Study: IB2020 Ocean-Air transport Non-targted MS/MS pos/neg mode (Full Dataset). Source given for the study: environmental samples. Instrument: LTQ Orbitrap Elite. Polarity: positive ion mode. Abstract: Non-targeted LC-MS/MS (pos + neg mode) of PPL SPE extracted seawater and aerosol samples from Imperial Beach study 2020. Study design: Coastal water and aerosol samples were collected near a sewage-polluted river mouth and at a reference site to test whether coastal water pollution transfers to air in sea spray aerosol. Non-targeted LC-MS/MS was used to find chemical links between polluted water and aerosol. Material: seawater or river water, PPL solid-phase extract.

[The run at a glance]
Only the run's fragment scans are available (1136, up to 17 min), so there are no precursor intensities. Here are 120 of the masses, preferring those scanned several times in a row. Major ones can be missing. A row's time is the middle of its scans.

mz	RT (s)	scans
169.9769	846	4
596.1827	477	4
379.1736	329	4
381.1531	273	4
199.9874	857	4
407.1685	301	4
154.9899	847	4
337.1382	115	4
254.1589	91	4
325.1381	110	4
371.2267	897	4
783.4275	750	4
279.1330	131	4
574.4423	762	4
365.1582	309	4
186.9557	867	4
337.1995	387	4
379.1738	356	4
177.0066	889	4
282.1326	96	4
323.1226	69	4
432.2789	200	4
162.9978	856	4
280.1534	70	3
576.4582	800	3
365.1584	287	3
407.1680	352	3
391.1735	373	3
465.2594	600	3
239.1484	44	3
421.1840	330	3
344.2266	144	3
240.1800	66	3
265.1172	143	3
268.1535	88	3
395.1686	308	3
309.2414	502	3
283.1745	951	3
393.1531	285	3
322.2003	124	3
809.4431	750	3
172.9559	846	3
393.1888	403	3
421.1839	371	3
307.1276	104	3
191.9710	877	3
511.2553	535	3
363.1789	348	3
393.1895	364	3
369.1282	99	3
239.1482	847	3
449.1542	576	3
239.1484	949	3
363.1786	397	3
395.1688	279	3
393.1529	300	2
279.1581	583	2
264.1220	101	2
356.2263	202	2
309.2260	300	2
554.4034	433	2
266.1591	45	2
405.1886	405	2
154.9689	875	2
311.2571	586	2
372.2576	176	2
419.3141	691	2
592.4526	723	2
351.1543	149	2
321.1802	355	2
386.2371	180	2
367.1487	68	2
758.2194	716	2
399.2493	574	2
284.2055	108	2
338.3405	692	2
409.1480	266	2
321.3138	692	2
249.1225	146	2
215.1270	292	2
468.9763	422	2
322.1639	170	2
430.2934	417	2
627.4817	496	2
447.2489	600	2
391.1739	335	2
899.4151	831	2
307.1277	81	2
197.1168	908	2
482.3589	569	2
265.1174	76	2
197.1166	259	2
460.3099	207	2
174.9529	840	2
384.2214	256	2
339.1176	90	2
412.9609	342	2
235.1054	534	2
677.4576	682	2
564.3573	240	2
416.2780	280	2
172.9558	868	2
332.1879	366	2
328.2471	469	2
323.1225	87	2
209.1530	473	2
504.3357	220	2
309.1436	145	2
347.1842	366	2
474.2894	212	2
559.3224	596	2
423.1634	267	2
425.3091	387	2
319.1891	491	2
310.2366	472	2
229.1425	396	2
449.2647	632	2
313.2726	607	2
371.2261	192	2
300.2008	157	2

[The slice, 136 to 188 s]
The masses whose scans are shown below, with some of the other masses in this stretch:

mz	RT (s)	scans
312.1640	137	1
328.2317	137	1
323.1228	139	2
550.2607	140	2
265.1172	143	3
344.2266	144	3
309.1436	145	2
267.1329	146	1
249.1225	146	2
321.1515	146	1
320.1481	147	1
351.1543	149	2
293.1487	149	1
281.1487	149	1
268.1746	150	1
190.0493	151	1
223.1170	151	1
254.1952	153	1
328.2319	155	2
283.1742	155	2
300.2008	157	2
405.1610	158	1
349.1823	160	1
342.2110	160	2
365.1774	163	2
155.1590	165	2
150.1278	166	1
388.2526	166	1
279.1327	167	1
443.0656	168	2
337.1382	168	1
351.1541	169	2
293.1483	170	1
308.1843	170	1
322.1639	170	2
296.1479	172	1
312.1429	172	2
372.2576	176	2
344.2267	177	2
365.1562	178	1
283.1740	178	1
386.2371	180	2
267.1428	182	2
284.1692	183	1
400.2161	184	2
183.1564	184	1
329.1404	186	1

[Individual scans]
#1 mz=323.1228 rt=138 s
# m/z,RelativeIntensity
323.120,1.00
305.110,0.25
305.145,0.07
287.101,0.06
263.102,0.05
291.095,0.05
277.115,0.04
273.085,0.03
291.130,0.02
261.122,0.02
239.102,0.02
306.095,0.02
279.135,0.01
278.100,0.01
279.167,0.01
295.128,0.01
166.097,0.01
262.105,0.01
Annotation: Ion formula C15H19N2O6+; adduct and structure open.

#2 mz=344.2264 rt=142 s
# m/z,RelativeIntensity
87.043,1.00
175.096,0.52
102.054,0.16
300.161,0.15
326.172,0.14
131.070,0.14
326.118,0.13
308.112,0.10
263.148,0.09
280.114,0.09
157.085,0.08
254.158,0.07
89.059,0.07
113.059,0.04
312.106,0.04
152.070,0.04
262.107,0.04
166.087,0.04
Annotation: Ion formula probably C14H34NO8+.
Peak formulas, by exact mass: 87.043 C4H7O2+ | 89.059 C4H9O2+ | 113.059 C6H9O2+ | 131.070 C6H11O3+ | 152.070 C8H10NO2+ | 157.085 C8H13O3+ | 175.096 C8H15O4+ | 254.158 C10H24NO6+

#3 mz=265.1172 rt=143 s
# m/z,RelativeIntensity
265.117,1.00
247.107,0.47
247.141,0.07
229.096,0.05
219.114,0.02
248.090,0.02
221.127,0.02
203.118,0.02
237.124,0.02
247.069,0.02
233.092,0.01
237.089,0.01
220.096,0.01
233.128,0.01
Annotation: Ion formula probably C13H17N2O4+. Possibly formed in the source.
Peak formulas, by exact mass: 221.127 C12H17N2O2+ | 229.096 C13H13N2O2+ | 247.107 C13H15N2O3+ | 248.090 C13H14NO4+ | 265.117 precursor

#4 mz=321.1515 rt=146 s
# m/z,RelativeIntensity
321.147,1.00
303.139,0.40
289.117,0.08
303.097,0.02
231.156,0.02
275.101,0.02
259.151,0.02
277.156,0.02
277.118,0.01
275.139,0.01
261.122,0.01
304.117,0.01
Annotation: Ion formula C17H22NO5+; adduct and structure open. The selected precursor is its M+1 isotope peak.

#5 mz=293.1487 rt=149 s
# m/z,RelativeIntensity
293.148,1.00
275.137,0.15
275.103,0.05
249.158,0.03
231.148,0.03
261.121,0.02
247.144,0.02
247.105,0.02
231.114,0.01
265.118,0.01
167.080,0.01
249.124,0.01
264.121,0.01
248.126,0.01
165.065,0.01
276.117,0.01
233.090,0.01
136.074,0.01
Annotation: Tentatively Epiderstatin, CC1CC(C)C(O)=NC1=CC(=O)CC1CC(=O)N=C(O)C1 (C15H20N2O4, [M+H]+).
Chance of each structure for C15H20N2O4 [M+H]+: Epiderstatin, CC1CC(C)C(O)=NC1=CC(=O)CC1CC(=O)N=C(O)C1: 0.55 | CC1(C)CC(=N)C(=C(O)CC2CC(=O)NC(=O)C2)C(=O)C1: 0.03 | something else: 0.42
Peak formulas, by exact mass: 136.074 C8H10NO+ | 165.065 C8H9N2O2+ | 167.080 C8H11N2O2+ | 231.148 C14H19N2O+ | 233.090 C12H13N2O3+ | 247.105 C13H15N2O3+ | 248.126 C14H18NO3+ | 249.158 C14H21N2O2+ | 261.121 C14H17N2O3+ | 264.121 C14H18NO4+ | 275.137 C15H19N2O3+ | 293.148 precursor

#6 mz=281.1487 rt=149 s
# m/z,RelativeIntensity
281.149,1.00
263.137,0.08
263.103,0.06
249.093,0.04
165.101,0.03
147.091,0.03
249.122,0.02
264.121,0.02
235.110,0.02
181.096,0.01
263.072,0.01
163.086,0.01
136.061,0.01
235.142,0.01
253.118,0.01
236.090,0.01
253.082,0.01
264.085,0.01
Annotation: Ion formula probably C14H21N2O4+.
Peak formulas, by exact mass: 147.091 C9H11N2+ | 163.086 C9H11N2O+ | 165.101 C9H13N2O+ | 181.096 C9H13N2O2+ | 235.142 C13H19N2O2+ | 236.090 C12H14NO4+ | 249.122 C13H17N2O3+ | 263.137 C14H19N2O3+ | 264.121 C14H18NO4+ | 281.149 precursor

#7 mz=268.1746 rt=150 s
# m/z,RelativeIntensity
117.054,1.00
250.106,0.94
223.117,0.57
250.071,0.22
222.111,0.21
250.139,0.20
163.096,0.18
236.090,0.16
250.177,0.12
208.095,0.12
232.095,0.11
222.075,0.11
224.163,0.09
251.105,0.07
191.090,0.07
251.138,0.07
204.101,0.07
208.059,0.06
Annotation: Ion formula C11H26NO6+; adduct and structure open. A better scan would help confirm this.

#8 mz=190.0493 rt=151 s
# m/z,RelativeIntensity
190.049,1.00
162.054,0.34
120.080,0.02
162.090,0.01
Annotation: Tentatively Kynurenic acid, O=C(O)c1cc(=O)c2ccccc2[nH]1 (C10H7NO3, [M+H]+).
Chance of each structure for C10H7NO3 [M+H]+: Kynurenic acid, O=C(O)c1cc(=O)c2ccccc2[nH]1: 0.61 | 8-hydroxy-2-quinolinecarboxylic acid, O=C(O)c1ccc2cccc(O)c2n1: 0.05 | something else: 0.34
Peak formulas, by exact mass: 162.054 C9H8NO2+ | 190.049 precursor

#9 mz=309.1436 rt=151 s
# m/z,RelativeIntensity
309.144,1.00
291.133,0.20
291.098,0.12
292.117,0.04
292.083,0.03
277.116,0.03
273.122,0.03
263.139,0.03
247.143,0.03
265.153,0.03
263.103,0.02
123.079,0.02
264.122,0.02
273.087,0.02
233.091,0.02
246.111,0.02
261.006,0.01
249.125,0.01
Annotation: Losses from the precursor: CH4O to 277.116, 2 H2O to 273.122, CO2 to 265.153.

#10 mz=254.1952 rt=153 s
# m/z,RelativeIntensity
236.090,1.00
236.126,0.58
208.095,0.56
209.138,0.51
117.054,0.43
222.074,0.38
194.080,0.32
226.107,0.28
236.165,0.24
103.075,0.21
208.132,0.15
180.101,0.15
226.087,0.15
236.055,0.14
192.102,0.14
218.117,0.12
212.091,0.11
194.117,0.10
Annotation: Ion formula probably C11H28NO5+. A better scan would help confirm this.

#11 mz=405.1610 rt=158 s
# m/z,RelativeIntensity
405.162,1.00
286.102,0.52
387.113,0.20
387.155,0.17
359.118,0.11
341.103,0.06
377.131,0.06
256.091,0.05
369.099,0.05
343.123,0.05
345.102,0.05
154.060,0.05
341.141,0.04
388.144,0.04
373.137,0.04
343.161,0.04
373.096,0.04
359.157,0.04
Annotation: Losses from the precursor: C2H6O to 359.118. By mass alone: 154.060 C6H8N3O2+.

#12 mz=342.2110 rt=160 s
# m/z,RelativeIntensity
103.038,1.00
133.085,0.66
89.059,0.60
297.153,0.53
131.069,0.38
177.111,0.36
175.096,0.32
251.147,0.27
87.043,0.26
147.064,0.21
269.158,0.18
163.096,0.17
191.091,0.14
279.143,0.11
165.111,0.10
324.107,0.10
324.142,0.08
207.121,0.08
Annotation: [M+NH4]+ of C14H28O8; a weak lead is CCOC(=O)COCCOCCOCCOCCOCCO or something close to it.
Chance of each structure for C14H28O8 [M+NH4]+: CCOC(=O)COCCOCCOCCOCCOCCO: 0.42 | something else: 0.58
Peak formulas, by exact mass: 87.043 C4H7O2+ | 89.059 C4H9O2+ | 103.038 C4H7O3+ | 131.069 C6H11O3+ | 133.085 C6H13O3+ | 147.064 C6H11O4+ | 163.096 C7H15O4+ | 165.111 C7H17O4+ | 175.096 C8H15O4+ | 177.111 C8H17O4+ | 207.121 C9H19O5+ | 251.147 C11H23O6+ | 269.158 C11H25O7+ | 297.153 C12H25O8+

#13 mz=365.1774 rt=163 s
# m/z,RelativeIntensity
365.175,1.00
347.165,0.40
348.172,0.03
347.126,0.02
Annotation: Losses from the precursor: H2O to 347.165. Candidate ion formulas, none certain: C20H29O4S+, score 0.58. The first would be C20H28O4S as [M+H]+.

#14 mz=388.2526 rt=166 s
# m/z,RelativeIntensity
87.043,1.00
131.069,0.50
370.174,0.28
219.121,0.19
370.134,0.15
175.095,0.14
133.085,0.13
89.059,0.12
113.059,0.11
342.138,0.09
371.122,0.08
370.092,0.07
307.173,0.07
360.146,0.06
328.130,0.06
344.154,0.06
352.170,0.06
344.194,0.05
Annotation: [M+NH4]+ of C16H34O9; a weak lead is Octaethylene glycol, OCCOCCOCCOCCOCCOCCOCCOCCO or something close to it.
Chance of each structure for C16H34O9 [M+NH4]+: Octaethylene glycol, OCCOCCOCCOCCOCCOCCOCCOCCO: 0.43 | something else: 0.57
Peak formulas, by exact mass: 87.043 C4H7O2+ | 89.059 C4H9O2+ | 113.059 C6H9O2+ | 131.069 C6H11O3+ | 133.085 C6H13O3+ | 175.095 C8H15O4+ | 307.173 C14H27O7+

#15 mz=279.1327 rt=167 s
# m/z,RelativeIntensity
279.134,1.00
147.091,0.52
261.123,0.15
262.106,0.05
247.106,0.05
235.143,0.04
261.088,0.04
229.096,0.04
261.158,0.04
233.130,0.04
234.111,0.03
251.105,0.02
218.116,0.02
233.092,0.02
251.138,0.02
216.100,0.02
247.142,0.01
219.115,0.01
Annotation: Losses from the precursor: NH3 to 262.106, C5H8O4 to 147.091. Candidate ion formulas, none certain: C14H19N2O4+, score 0.95. The first would be C14H18N2O4 as [M+H]+. If C14H19N2O4+: fragment formulas: 262.106 C14H16NO4+, 247.106 C13H15N2O3+, 235.143 C13H19N2O2+, 234.111 C13H16NO3+, 229.096 C13H13N2O2+, 147.091 C9H11N2+.

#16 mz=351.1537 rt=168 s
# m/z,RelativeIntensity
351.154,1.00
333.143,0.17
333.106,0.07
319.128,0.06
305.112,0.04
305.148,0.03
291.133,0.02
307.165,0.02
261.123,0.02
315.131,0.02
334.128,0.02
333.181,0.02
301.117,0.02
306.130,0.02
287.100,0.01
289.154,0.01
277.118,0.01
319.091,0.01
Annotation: Ion formula probably C17H23N2O6+.
Peak formulas, by exact mass: 287.100 C15H15N2O4+ | 301.117 C16H17N2O4+ | 305.112 C15H17N2O5+ | 305.148 C16H21N2O4+ | 315.131 C17H19N2O4+ | 333.143 C17H21N2O5+ | 351.154 precursor

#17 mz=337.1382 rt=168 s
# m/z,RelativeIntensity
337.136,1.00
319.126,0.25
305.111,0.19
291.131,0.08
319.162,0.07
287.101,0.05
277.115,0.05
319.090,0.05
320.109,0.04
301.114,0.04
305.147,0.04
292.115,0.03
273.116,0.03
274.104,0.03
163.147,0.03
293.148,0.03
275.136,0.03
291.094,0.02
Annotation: Ion formula probably C16H21N2O6+.
Peak formulas, by exact mass: 163.147 C12H19+ | 274.104 C15H16NO4+ | 287.101 C15H15N2O4+ | 291.131 C15H19N2O4+ | 293.148 C15H21N2O4+ | 305.111 C15H17N2O5+ | 319.126 C16H19N2O5+ | 337.136 precursor

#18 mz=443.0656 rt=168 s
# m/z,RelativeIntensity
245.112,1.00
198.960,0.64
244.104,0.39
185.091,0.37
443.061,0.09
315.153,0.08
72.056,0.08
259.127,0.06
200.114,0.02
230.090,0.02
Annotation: Candidate ion formulas, none certain: C18H20ClN2O7S+, score 0.14.

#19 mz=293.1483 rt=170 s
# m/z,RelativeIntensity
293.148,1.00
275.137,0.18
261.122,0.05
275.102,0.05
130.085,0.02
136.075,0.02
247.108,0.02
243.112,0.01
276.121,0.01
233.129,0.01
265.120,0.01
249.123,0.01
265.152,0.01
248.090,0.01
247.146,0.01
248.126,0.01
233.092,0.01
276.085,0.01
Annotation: Ion formula probably C15H21N2O4+.
Peak formulas, by exact mass: 130.085 C6H12NO2+ | 136.075 C8H10NO+ | 243.112 C14H15N2O2+ | 248.090 C13H14NO4+ | 248.126 C14H18NO3+ | 261.122 C14H17N2O3+ | 265.152 C14H21N2O3+ | 275.137 C15H19N2O3+ | 276.121 C15H18NO4+ | 293.148 precursor

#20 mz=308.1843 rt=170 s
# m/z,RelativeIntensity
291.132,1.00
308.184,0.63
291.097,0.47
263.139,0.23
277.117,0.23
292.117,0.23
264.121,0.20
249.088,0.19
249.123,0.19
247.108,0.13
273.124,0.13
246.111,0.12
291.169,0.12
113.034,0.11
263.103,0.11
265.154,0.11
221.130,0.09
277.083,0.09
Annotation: Reads as metal adduct ion.

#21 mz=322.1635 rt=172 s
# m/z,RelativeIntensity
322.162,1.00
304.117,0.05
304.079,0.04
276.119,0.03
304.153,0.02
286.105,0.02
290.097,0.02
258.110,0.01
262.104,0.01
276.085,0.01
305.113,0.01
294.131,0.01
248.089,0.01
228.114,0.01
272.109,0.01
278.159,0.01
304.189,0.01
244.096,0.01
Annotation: Ion formula probably C17H24NO5+. This ion alone may not settle the call.

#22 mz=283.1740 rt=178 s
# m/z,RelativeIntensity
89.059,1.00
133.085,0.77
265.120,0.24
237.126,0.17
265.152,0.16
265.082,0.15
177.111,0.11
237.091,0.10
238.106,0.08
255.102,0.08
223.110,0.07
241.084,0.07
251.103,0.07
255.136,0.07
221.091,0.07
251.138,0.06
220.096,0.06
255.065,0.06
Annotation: By mass alone: 133.085 C6H13O3+, 89.059 C4H9O2+. Candidate ion formulas, none certain: C12H27O7+, score 0.17. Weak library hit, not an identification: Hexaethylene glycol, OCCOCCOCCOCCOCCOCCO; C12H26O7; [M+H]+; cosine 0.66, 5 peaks.

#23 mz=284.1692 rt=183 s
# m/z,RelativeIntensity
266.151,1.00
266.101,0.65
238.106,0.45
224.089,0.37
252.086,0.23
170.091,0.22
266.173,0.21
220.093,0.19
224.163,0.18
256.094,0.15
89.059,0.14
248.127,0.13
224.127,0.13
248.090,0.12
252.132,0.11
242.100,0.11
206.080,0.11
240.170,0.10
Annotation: Ion formula C11H26NO7+; adduct and structure open. A better scan would help confirm this.

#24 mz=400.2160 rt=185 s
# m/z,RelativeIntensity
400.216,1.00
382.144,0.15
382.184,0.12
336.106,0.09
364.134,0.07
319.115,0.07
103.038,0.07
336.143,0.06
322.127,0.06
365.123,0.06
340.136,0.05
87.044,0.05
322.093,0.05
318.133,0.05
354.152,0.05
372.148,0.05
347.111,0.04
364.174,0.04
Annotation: Ion formula C16H34NO10+; adduct and structure open. A better scan would help confirm this.

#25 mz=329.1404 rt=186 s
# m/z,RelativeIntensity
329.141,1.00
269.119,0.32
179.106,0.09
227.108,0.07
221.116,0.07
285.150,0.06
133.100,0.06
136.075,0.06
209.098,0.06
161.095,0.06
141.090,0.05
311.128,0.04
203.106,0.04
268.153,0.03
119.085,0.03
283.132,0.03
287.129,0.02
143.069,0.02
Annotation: Losses from the precursor: H2O to 311.128, CO2 to 285.150, C2H4O2 to 269.119. Candidate ion formulas, none certain: C16H25O5S+, score 0.88. The first would be C16H24O5S as [M+H]+. If C16H25O5S+: fragments: 311.128 C16H23O4S+, 287.129 C14H23O4S+, 285.150 C15H25O3S+, 269.119 C14H21O3S+, 227.108 C12H19O2S+, 221.116 C13H17O3+, 209.098 C12H17OS+, 203.106 C13H15O2+, 179.106 C11H15O2+, 161.095 C11H13O+, 143.069 C7H11O3+, 141.090 C8H13O2+, 133.100 C10H13+, 119.085 C9H11+.

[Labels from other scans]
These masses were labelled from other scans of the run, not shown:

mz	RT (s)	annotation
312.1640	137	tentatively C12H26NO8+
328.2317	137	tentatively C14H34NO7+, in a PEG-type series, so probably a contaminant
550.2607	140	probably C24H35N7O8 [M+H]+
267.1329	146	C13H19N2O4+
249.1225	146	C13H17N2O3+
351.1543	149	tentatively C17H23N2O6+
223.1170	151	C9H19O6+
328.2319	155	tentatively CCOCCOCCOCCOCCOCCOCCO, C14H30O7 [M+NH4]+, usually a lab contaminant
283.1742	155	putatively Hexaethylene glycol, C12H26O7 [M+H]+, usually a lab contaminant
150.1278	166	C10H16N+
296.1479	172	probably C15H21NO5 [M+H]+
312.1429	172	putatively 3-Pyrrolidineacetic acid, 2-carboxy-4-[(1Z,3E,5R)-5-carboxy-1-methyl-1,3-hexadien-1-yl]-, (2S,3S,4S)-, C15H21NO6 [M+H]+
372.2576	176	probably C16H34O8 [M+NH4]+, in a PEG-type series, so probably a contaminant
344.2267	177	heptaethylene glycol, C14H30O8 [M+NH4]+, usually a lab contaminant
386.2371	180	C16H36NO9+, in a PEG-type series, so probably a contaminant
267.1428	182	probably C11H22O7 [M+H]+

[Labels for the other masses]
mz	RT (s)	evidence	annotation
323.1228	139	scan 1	probably C15H19N2O6+
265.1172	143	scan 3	tentatively C13H17N2O4+
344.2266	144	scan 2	tentatively C14H34NO8+
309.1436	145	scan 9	unknown
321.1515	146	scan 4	perhaps an isotope peak of C17H22NO5+
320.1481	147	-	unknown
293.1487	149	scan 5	tentatively Epiderstatin, C15H20N2O4 [M+H]+
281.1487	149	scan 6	tentatively C14H21N2O4+
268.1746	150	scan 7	probably C11H26NO6+
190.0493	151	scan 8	tentatively Kynurenic acid, C10H7NO3 [M+H]+
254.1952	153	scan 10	tentatively C11H28NO5+
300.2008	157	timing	probably [M+NH4]+ of the molecule that gives 283.1742 (putatively Hexaethylene glycol), usually a lab contaminant
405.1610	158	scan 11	unknown
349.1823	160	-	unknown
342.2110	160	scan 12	tentatively CCOC(=O)COCCOCCOCCOCCOCCO or an isomer, C14H28O8 [M+NH4]+, usually a lab contaminant
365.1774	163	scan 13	unknown
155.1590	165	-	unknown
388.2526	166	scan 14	tentatively Octaethylene glycol or an isomer, C16H34O9 [M+NH4]+, usually a lab contaminant
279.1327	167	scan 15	unknown
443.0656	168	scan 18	unknown
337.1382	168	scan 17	tentatively C16H21N2O6+
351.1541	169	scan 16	tentatively C17H23N2O6+
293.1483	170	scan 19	tentatively C15H21N2O4+
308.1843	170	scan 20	probably a metal adduct ion
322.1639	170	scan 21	tentatively C17H24NO5+
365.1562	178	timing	probably [M+K]+ of the molecule that gives 344.2267 (heptaethylene glycol), usually a lab contaminant
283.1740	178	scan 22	unknown
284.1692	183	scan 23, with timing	probably [M+NH4]+ of the molecule that gives 267.1428 (C11H22O7)
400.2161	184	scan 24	probably C16H34NO10+
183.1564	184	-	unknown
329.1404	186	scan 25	unknown

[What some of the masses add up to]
- At 155 s, 2 masses probably come from one molecule, putatively Hexaethylene glycol (C12H26O7), usually a lab contaminant: 283.1742 [M+H]+ and 300.2008 [M+NH4]+.
- At 177 s, 2 masses probably come from one molecule, heptaethylene glycol (C14H30O8), usually a lab contaminant: 344.2267 [M+NH4]+ and 365.1562 [M+K]+.
- At 182 s, 2 masses probably come from one molecule, C11H22O7: 267.1428 [M+H]+ and 284.1692 [M+NH4]+.